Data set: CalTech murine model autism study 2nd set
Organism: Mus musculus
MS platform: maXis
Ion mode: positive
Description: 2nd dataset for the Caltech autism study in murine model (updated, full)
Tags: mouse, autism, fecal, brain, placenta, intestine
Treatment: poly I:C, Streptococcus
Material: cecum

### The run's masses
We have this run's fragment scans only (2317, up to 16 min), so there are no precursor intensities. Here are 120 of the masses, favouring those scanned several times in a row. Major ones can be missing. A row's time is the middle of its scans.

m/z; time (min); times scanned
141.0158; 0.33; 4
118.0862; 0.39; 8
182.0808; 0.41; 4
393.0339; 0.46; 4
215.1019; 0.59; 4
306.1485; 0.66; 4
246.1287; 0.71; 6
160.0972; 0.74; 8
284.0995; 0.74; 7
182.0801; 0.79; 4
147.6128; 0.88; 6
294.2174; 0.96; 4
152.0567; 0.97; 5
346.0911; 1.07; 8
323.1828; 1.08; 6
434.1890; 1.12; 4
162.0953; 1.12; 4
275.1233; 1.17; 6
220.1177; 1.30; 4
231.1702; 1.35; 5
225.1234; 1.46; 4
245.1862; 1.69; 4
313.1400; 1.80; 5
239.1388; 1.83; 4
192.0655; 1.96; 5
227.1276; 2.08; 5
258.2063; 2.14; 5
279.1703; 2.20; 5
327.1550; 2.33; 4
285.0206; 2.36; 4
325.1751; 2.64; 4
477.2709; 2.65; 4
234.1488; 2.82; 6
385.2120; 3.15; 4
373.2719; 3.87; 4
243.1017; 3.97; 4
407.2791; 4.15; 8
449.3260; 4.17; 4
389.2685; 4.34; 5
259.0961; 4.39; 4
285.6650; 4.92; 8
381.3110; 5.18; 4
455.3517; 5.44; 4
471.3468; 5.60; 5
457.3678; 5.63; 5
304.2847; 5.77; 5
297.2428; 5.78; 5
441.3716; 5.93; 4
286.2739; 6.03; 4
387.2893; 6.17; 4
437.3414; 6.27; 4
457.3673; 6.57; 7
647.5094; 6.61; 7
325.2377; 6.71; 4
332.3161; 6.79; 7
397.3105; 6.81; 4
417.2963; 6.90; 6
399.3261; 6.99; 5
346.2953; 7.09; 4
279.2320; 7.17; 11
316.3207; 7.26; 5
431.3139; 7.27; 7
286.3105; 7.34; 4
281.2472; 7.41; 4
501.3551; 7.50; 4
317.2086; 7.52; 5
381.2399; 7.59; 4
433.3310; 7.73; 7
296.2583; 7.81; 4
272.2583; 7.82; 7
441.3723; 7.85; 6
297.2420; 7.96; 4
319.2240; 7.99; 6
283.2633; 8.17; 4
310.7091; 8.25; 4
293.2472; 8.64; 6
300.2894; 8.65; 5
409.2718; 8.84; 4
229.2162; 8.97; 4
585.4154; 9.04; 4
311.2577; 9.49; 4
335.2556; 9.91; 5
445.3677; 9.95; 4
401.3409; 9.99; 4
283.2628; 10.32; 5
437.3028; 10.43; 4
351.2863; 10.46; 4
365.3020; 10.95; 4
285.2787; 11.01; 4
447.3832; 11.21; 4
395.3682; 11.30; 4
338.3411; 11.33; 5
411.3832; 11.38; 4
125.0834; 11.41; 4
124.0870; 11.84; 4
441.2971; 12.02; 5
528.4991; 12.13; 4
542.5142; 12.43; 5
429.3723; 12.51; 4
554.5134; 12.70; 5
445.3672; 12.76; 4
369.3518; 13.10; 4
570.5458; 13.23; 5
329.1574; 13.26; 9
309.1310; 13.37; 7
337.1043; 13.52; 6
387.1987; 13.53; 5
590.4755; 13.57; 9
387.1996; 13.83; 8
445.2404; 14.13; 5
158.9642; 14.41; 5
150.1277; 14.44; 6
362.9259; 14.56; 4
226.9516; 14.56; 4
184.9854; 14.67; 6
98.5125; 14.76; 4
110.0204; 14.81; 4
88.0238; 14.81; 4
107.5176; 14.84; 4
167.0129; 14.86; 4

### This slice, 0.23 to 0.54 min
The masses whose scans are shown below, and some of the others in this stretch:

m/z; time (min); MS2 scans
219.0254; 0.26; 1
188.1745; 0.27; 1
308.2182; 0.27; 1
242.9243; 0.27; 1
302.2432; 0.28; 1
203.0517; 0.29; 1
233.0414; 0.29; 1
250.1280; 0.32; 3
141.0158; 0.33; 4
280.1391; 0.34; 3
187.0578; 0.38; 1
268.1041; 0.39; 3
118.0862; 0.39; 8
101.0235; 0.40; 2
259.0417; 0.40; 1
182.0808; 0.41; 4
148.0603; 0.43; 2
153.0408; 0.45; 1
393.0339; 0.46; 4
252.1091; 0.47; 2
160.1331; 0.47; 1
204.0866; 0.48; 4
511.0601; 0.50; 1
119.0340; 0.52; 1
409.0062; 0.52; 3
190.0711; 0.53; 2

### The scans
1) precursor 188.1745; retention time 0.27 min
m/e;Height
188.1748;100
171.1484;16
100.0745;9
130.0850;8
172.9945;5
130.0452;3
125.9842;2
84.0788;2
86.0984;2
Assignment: [M+H]+ of C9H21N3O; a weak lead is N1-Acetylspermidine, CC(=O)NCCCNCCCCN or something close to it. Estimated probability 0.61. Likely class: Carboximidic acids and derivatives. A better scan would help confirm this.
Assigned peaks: 100.0745 C5H10NO+ (C4H12N2 lost); 171.1484 C9H19N2O+ (NH3 lost); 188.1748 precursor
Candidates for C9H21N3O [M+H]+, with the chance of each: N1-Acetylspermidine, CC(=O)NCCCNCCCCN: 0.31; N8-Acetylspermidine, CC(=O)NCCCCNCCCN: 0.03; something else: 0.66

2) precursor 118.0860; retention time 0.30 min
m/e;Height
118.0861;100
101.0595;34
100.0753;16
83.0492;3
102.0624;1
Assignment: Ion formula C5H12NO2+; adduct and structure open. A better scan would help confirm this. Estimated probability 0.98.
Assigned peaks: 83.0492 C5H7O+ (H2O + NH3 lost); 100.0753 C5H10NO+ (H2O lost); 101.0595 C5H9O2+ (NH3 lost); 118.0861 precursor

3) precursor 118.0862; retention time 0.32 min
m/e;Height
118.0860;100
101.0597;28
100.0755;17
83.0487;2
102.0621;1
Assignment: Ion formula C5H12NO2+; adduct and structure open. Estimated probability 1.00.
Assigned peaks: 83.0487 C5H7O+ (H2O + NH3 lost); 100.0755 C5H10NO+ (H2O lost); 101.0597 C5H9O2+ (NH3 lost); 118.0860 precursor

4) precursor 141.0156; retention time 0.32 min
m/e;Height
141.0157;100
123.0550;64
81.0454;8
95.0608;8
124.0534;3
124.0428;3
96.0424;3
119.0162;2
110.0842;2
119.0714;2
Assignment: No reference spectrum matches. Formula: undetermined.

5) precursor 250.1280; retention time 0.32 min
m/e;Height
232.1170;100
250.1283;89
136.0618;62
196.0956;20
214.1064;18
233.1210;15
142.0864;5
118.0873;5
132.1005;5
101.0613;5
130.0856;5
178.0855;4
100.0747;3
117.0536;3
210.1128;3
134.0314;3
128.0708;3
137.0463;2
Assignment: Likely formula C10H19NO6 ([M+H]+, ion C10H20NO6+). Estimated probability 0.94.
Assigned peaks: 118.0873 C5H12NO2+; 130.0856 C6H12NO2+; 142.0864 C7H12NO2+; 196.0956 C10H14NO3+ (3 H2O lost); 214.1064 C10H16NO4+ (2 H2O lost); 232.1170 C10H18NO5+ (H2O lost); 250.1283 precursor
Candidates for C10H19NO6 [M+H]+, with the chance of each: O=C(O)CCCCNCC(=O)C(O)C(O)CO (in silico): 0.13; O=C(O)CCCCNCC1(O)OCC(O)C1O: 0.05; something else: 0.82

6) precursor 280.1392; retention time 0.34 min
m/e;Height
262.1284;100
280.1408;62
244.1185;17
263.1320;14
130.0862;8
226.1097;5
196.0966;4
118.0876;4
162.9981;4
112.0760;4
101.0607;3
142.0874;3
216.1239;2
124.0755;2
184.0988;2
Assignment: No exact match. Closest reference: a known compound, CC(CO)NC(C=O)C(O)C(O)C(O)CO ([M+H]+ 238.1285), shifted by +42.0106 (+C2H2O). So [M+H]+ of C11H21NO7. The scaffold is a hypothesis.
Assigned peaks: 112.0760 C6H10NO+; 124.0755 C7H10NO+; 130.0862 C6H12NO2+; 142.0874 C7H12NO2+; 196.0966 C10H14NO3+; 216.1239 C10H18NO4+ (CH2O2 + H2O lost); 244.1185 C11H18NO5+ (2 H2O lost); 262.1284 C11H20NO6+ (H2O lost); 280.1408 precursor

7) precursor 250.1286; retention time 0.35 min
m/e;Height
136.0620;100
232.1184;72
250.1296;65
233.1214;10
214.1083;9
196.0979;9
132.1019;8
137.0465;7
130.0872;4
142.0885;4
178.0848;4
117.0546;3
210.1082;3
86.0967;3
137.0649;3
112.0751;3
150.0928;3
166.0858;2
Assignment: Likely formula C10H19NO6 ([M+H]+, ion C10H20NO6+).

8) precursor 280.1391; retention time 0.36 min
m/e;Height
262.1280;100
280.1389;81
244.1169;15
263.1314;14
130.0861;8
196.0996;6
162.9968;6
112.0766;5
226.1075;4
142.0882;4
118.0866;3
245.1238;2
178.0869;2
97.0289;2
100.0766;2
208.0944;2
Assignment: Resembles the [M+H]+ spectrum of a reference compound (CC(CO)NC(C=O)C(O)C(O)C(O)CO, m/z 238.1285); the precursor differs by +C2H2O. Formula C11H21NO7, [M+H]+. The link is tentative.
Assigned peaks: 97.0289 C5H5O2+; 100.0766 C5H10NO+; 112.0766 C6H10NO+; 118.0866 C5H12NO2+; 130.0861 C6H12NO2+; 226.1075 C11H16NO4+ (3 H2O lost); 244.1169 C11H18NO5+ (2 H2O lost); 262.1280 C11H20NO6+ (H2O lost); 280.1389 precursor

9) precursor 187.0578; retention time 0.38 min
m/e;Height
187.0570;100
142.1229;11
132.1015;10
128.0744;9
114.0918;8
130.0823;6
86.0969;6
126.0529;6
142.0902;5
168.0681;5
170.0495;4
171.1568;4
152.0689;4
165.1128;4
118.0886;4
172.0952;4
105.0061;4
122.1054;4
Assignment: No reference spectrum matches. Formula: undetermined.

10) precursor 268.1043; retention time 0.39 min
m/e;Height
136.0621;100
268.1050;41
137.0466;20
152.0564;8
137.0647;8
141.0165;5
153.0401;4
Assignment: Best structure, with high confidence: Adenosine, Nc1ncnc2c1ncn2C1OC(CO)C(O)C1O (C10H13N5O4, [M+H]+). Estimated probability 0.91. Likely class: Purine nucleosides.
Assigned peaks: 136.0621 C5H6N5+ protonated adenine; 137.0466 C5H5N4O+; 152.0564 C5H6N5O+; 268.1050 precursor
Candidates for C10H13N5O4 [M+H]+, with the chance of each: Adenosine, Nc1ncnc2c1ncn2C1OC(CO)C(O)C1O: 0.91; something else: 0.09

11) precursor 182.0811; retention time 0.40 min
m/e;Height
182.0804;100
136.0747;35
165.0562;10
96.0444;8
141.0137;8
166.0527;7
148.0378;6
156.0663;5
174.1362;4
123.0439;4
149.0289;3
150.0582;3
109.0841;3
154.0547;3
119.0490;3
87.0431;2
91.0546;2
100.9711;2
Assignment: Likely formula C9H11NO3 ([M+H]+, ion C9H12NO3+). Estimated probability 0.94.
Assigned peaks: 87.0431 C4H7O2+ (C5H5NO lost); 91.0546 C7H7+ (C2H5NO3 lost); 96.0444 C5H6NO+ (C4H6O2 lost); 119.0490 C8H7O+ (CH5NO2 lost); 123.0439 C7H7O2+ (C2H5NO lost); 136.0747 C8H10NO+ (CH2O2 lost); 156.0663 C7H10NO3+ (C2H2 lost); 182.0804 precursor
Candidates for C9H11NO3 [M+H]+, with the chance of each: Tyrosine, NC(Cc1ccc(O)cc1)C(=O)O: 0.25; something else: 0.75

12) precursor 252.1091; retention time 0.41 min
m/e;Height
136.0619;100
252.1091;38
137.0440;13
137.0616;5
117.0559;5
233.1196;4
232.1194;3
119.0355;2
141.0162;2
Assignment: [M+H]+ of C10H13N5O3; best candidate, uncertain: Deoxyadenosine, Nc1ncnc2c1ncn2C1CC(O)C(CO)O1. Estimated probability 0.54.
Assigned peaks: 117.0559 C5H9O3+; 136.0619 C5H6N5+; 252.1091 precursor
Candidates for C10H13N5O3 [M+H]+, with the chance of each: Deoxyadenosine, Nc1ncnc2c1ncn2C1CC(O)C(CO)O1: 0.54; 5'-deoxyadenosine, CC1OC(n2cnc3c(N)ncnc32)C(O)C1O: 0.05; something else: 0.41

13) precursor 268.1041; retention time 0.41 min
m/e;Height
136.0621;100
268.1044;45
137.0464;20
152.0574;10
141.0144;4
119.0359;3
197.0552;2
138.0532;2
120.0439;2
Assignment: Likely Adenosine, Nc1ncnc2c1ncn2C1OC(CO)C(O)C1O (C10H13N5O4, [M+H]+). Estimated probability 0.90. Likely class: Purine nucleosides.
Assigned peaks: 136.0621 C5H6N5+ protonated adenine; 137.0464 C5H5N4O+; 152.0574 C5H6N5O+; 268.1044 precursor
Candidates for C10H13N5O4 [M+H]+, with the chance of each: Adenosine, Nc1ncnc2c1ncn2C1OC(CO)C(O)C1O: 0.90; something else: 0.10

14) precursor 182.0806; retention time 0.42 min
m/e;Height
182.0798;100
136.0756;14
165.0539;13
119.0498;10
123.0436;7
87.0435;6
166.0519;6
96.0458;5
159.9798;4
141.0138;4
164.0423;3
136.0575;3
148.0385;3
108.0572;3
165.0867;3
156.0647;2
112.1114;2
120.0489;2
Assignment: Likely formula C9H11NO3 ([M+H]+, ion C9H12NO3+). Estimated probability 0.80.
Assigned peaks: 87.0435 C4H7O2+ (C5H5NO lost); 108.0572 C7H8O+•; 119.0498 C8H7O+ (CH5NO2 lost); 123.0436 C7H7O2+ (C2H5NO lost); 136.0756 C8H10NO+ (CH2O2 lost); 148.0385 C8H6NO2+; 156.0647 C7H10NO3+ (C2H2 lost); 165.0539 C9H9O3+ (NH3 lost); 182.0798 precursor
Candidates for C9H11NO3 [M+H]+, with the chance of each: Tyrosine, NC(Cc1ccc(O)cc1)C(=O)O: 0.25; o-Tyrosine, NC(Cc1ccccc1O)C(=O)O: 0.03; something else: 0.72

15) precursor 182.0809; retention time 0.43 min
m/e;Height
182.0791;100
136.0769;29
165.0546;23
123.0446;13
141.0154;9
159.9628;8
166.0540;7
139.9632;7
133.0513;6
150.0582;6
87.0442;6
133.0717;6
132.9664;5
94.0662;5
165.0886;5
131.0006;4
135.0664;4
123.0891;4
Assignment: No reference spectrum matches. Candidate ion formulas, none certain: C9H12NO3+ 0.92. If right, neutral C9H11NO3, [M+H]+. Assuming C9H12NO3+: fragments: 165.0546 C9H9O3+, 136.0769 C8H10NO+, 123.0446 C7H7O2+, 94.0662 C6H8N+, 87.0442 C4H7O2+. Losses from the precursor: NH3 to 165.0546.

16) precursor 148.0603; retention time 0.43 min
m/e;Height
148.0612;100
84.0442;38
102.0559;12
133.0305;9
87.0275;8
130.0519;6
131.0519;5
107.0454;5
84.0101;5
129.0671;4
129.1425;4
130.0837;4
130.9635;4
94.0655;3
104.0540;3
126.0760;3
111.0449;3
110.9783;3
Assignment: Likely formula C5H9NO4 ([M+H]+, ion C5H10NO4+).

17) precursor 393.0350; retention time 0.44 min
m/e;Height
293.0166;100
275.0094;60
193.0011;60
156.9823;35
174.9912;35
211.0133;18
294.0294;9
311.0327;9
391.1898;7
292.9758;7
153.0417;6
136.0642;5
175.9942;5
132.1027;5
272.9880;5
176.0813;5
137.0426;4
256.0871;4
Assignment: Likely metal adduct ion. Estimated probability 0.52.

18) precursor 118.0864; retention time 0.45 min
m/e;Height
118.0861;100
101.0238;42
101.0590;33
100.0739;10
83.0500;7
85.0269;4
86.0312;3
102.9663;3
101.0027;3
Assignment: Tentative composition C5H12NO2+. A better scan would help confirm this.

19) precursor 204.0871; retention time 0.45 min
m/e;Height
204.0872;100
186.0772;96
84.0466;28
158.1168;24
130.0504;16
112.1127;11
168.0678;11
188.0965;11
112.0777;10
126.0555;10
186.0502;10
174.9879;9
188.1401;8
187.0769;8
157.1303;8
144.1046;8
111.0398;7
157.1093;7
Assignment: Likely formula C8H13NO5 ([M+H]+, ion C8H14NO5+). Estimated probability 0.80.
Assigned peaks: 126.0555 C6H8NO2+ (C2H6O3 lost); 130.0504 C5H8NO3+ (C3H6O2 lost); 186.0772 C8H12NO4+ (H2O lost); 204.0872 precursor

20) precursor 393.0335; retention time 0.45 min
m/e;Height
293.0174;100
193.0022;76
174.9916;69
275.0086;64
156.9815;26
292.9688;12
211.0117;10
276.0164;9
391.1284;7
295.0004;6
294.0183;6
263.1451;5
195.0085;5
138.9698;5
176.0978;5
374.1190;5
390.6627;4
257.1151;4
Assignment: Likely metal adduct ion. Estimated probability 0.52.

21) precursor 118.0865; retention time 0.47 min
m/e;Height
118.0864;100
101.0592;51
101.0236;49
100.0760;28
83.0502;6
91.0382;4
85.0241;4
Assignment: Ion formula C5H12NO2+; adduct and structure open. Estimated probability 0.92.
Assigned peaks: 83.0502 C5H7O+ (H2O + NH3 lost); 100.0760 C5H10NO+ (H2O lost); 101.0592 C5H9O2+ (NH3 lost); 118.0864 precursor

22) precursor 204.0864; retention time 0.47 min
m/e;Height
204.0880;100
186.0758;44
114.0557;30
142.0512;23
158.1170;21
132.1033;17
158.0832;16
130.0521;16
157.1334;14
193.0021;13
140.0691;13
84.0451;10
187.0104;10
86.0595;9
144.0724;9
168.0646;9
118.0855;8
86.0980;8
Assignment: Ion formula C8H14NO5+; adduct and structure open.

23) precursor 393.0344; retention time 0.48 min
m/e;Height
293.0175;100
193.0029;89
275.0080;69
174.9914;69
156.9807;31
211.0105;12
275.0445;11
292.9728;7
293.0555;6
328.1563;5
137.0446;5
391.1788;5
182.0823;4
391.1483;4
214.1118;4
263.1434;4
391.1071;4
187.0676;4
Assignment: Likely metal adduct ion. Estimated probability 0.52.

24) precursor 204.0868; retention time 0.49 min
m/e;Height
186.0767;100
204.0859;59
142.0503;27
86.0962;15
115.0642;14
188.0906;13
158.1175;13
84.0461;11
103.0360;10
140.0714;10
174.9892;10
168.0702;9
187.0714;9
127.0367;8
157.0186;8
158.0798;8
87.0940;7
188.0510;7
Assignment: Likely formula C8H13NO5 ([M+H]+, ion C8H14NO5+). Estimated probability 0.74.
Assigned peaks: 86.0962 C5H12N+; 140.0714 C7H10NO2+ (CH2O2 + H2O lost); 142.0503 C6H8NO3+ (C2H6O2 lost); 186.0767 C8H12NO4+ (H2O lost); 204.0859 precursor

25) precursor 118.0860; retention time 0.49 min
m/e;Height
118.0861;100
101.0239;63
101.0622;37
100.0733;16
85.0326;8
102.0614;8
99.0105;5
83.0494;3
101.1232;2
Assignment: Tentative composition C5H12NO2+. A better scan would help confirm this.

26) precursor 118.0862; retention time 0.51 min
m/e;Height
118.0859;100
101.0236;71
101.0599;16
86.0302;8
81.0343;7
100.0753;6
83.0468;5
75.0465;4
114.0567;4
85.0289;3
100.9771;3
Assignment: Tentative composition C5H12NO2+. A better scan would help confirm this.

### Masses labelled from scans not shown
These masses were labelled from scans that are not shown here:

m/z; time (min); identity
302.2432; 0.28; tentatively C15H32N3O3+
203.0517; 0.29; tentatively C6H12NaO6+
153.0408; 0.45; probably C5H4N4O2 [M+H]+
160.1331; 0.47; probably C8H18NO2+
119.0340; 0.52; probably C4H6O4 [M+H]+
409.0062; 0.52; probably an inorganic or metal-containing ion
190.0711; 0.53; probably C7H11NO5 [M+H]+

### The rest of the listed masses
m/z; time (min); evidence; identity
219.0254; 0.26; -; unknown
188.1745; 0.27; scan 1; tentatively N1-Acetylspermidine or an isomer, C9H21N3O [M+H]+
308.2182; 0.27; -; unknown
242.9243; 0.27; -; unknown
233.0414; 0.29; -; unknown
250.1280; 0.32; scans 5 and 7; probably C10H19NO6 [M+H]+
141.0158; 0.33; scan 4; unknown
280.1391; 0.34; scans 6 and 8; probably C11H21NO7 [M+H]+
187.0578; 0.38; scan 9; unknown
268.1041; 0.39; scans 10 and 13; Adenosine, C10H13N5O4 [M+H]+
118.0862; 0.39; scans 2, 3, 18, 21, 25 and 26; probably C5H12NO2+
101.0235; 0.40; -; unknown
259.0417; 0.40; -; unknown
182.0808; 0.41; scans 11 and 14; probably C9H11NO3 [M+H]+
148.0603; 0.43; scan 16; probably C5H9NO4 [M+H]+
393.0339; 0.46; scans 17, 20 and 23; probably a metal adduct ion
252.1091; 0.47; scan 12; tentatively Deoxyadenosine, C10H13N5O3 [M+H]+
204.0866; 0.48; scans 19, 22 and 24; probably C8H13NO5 [M+H]+
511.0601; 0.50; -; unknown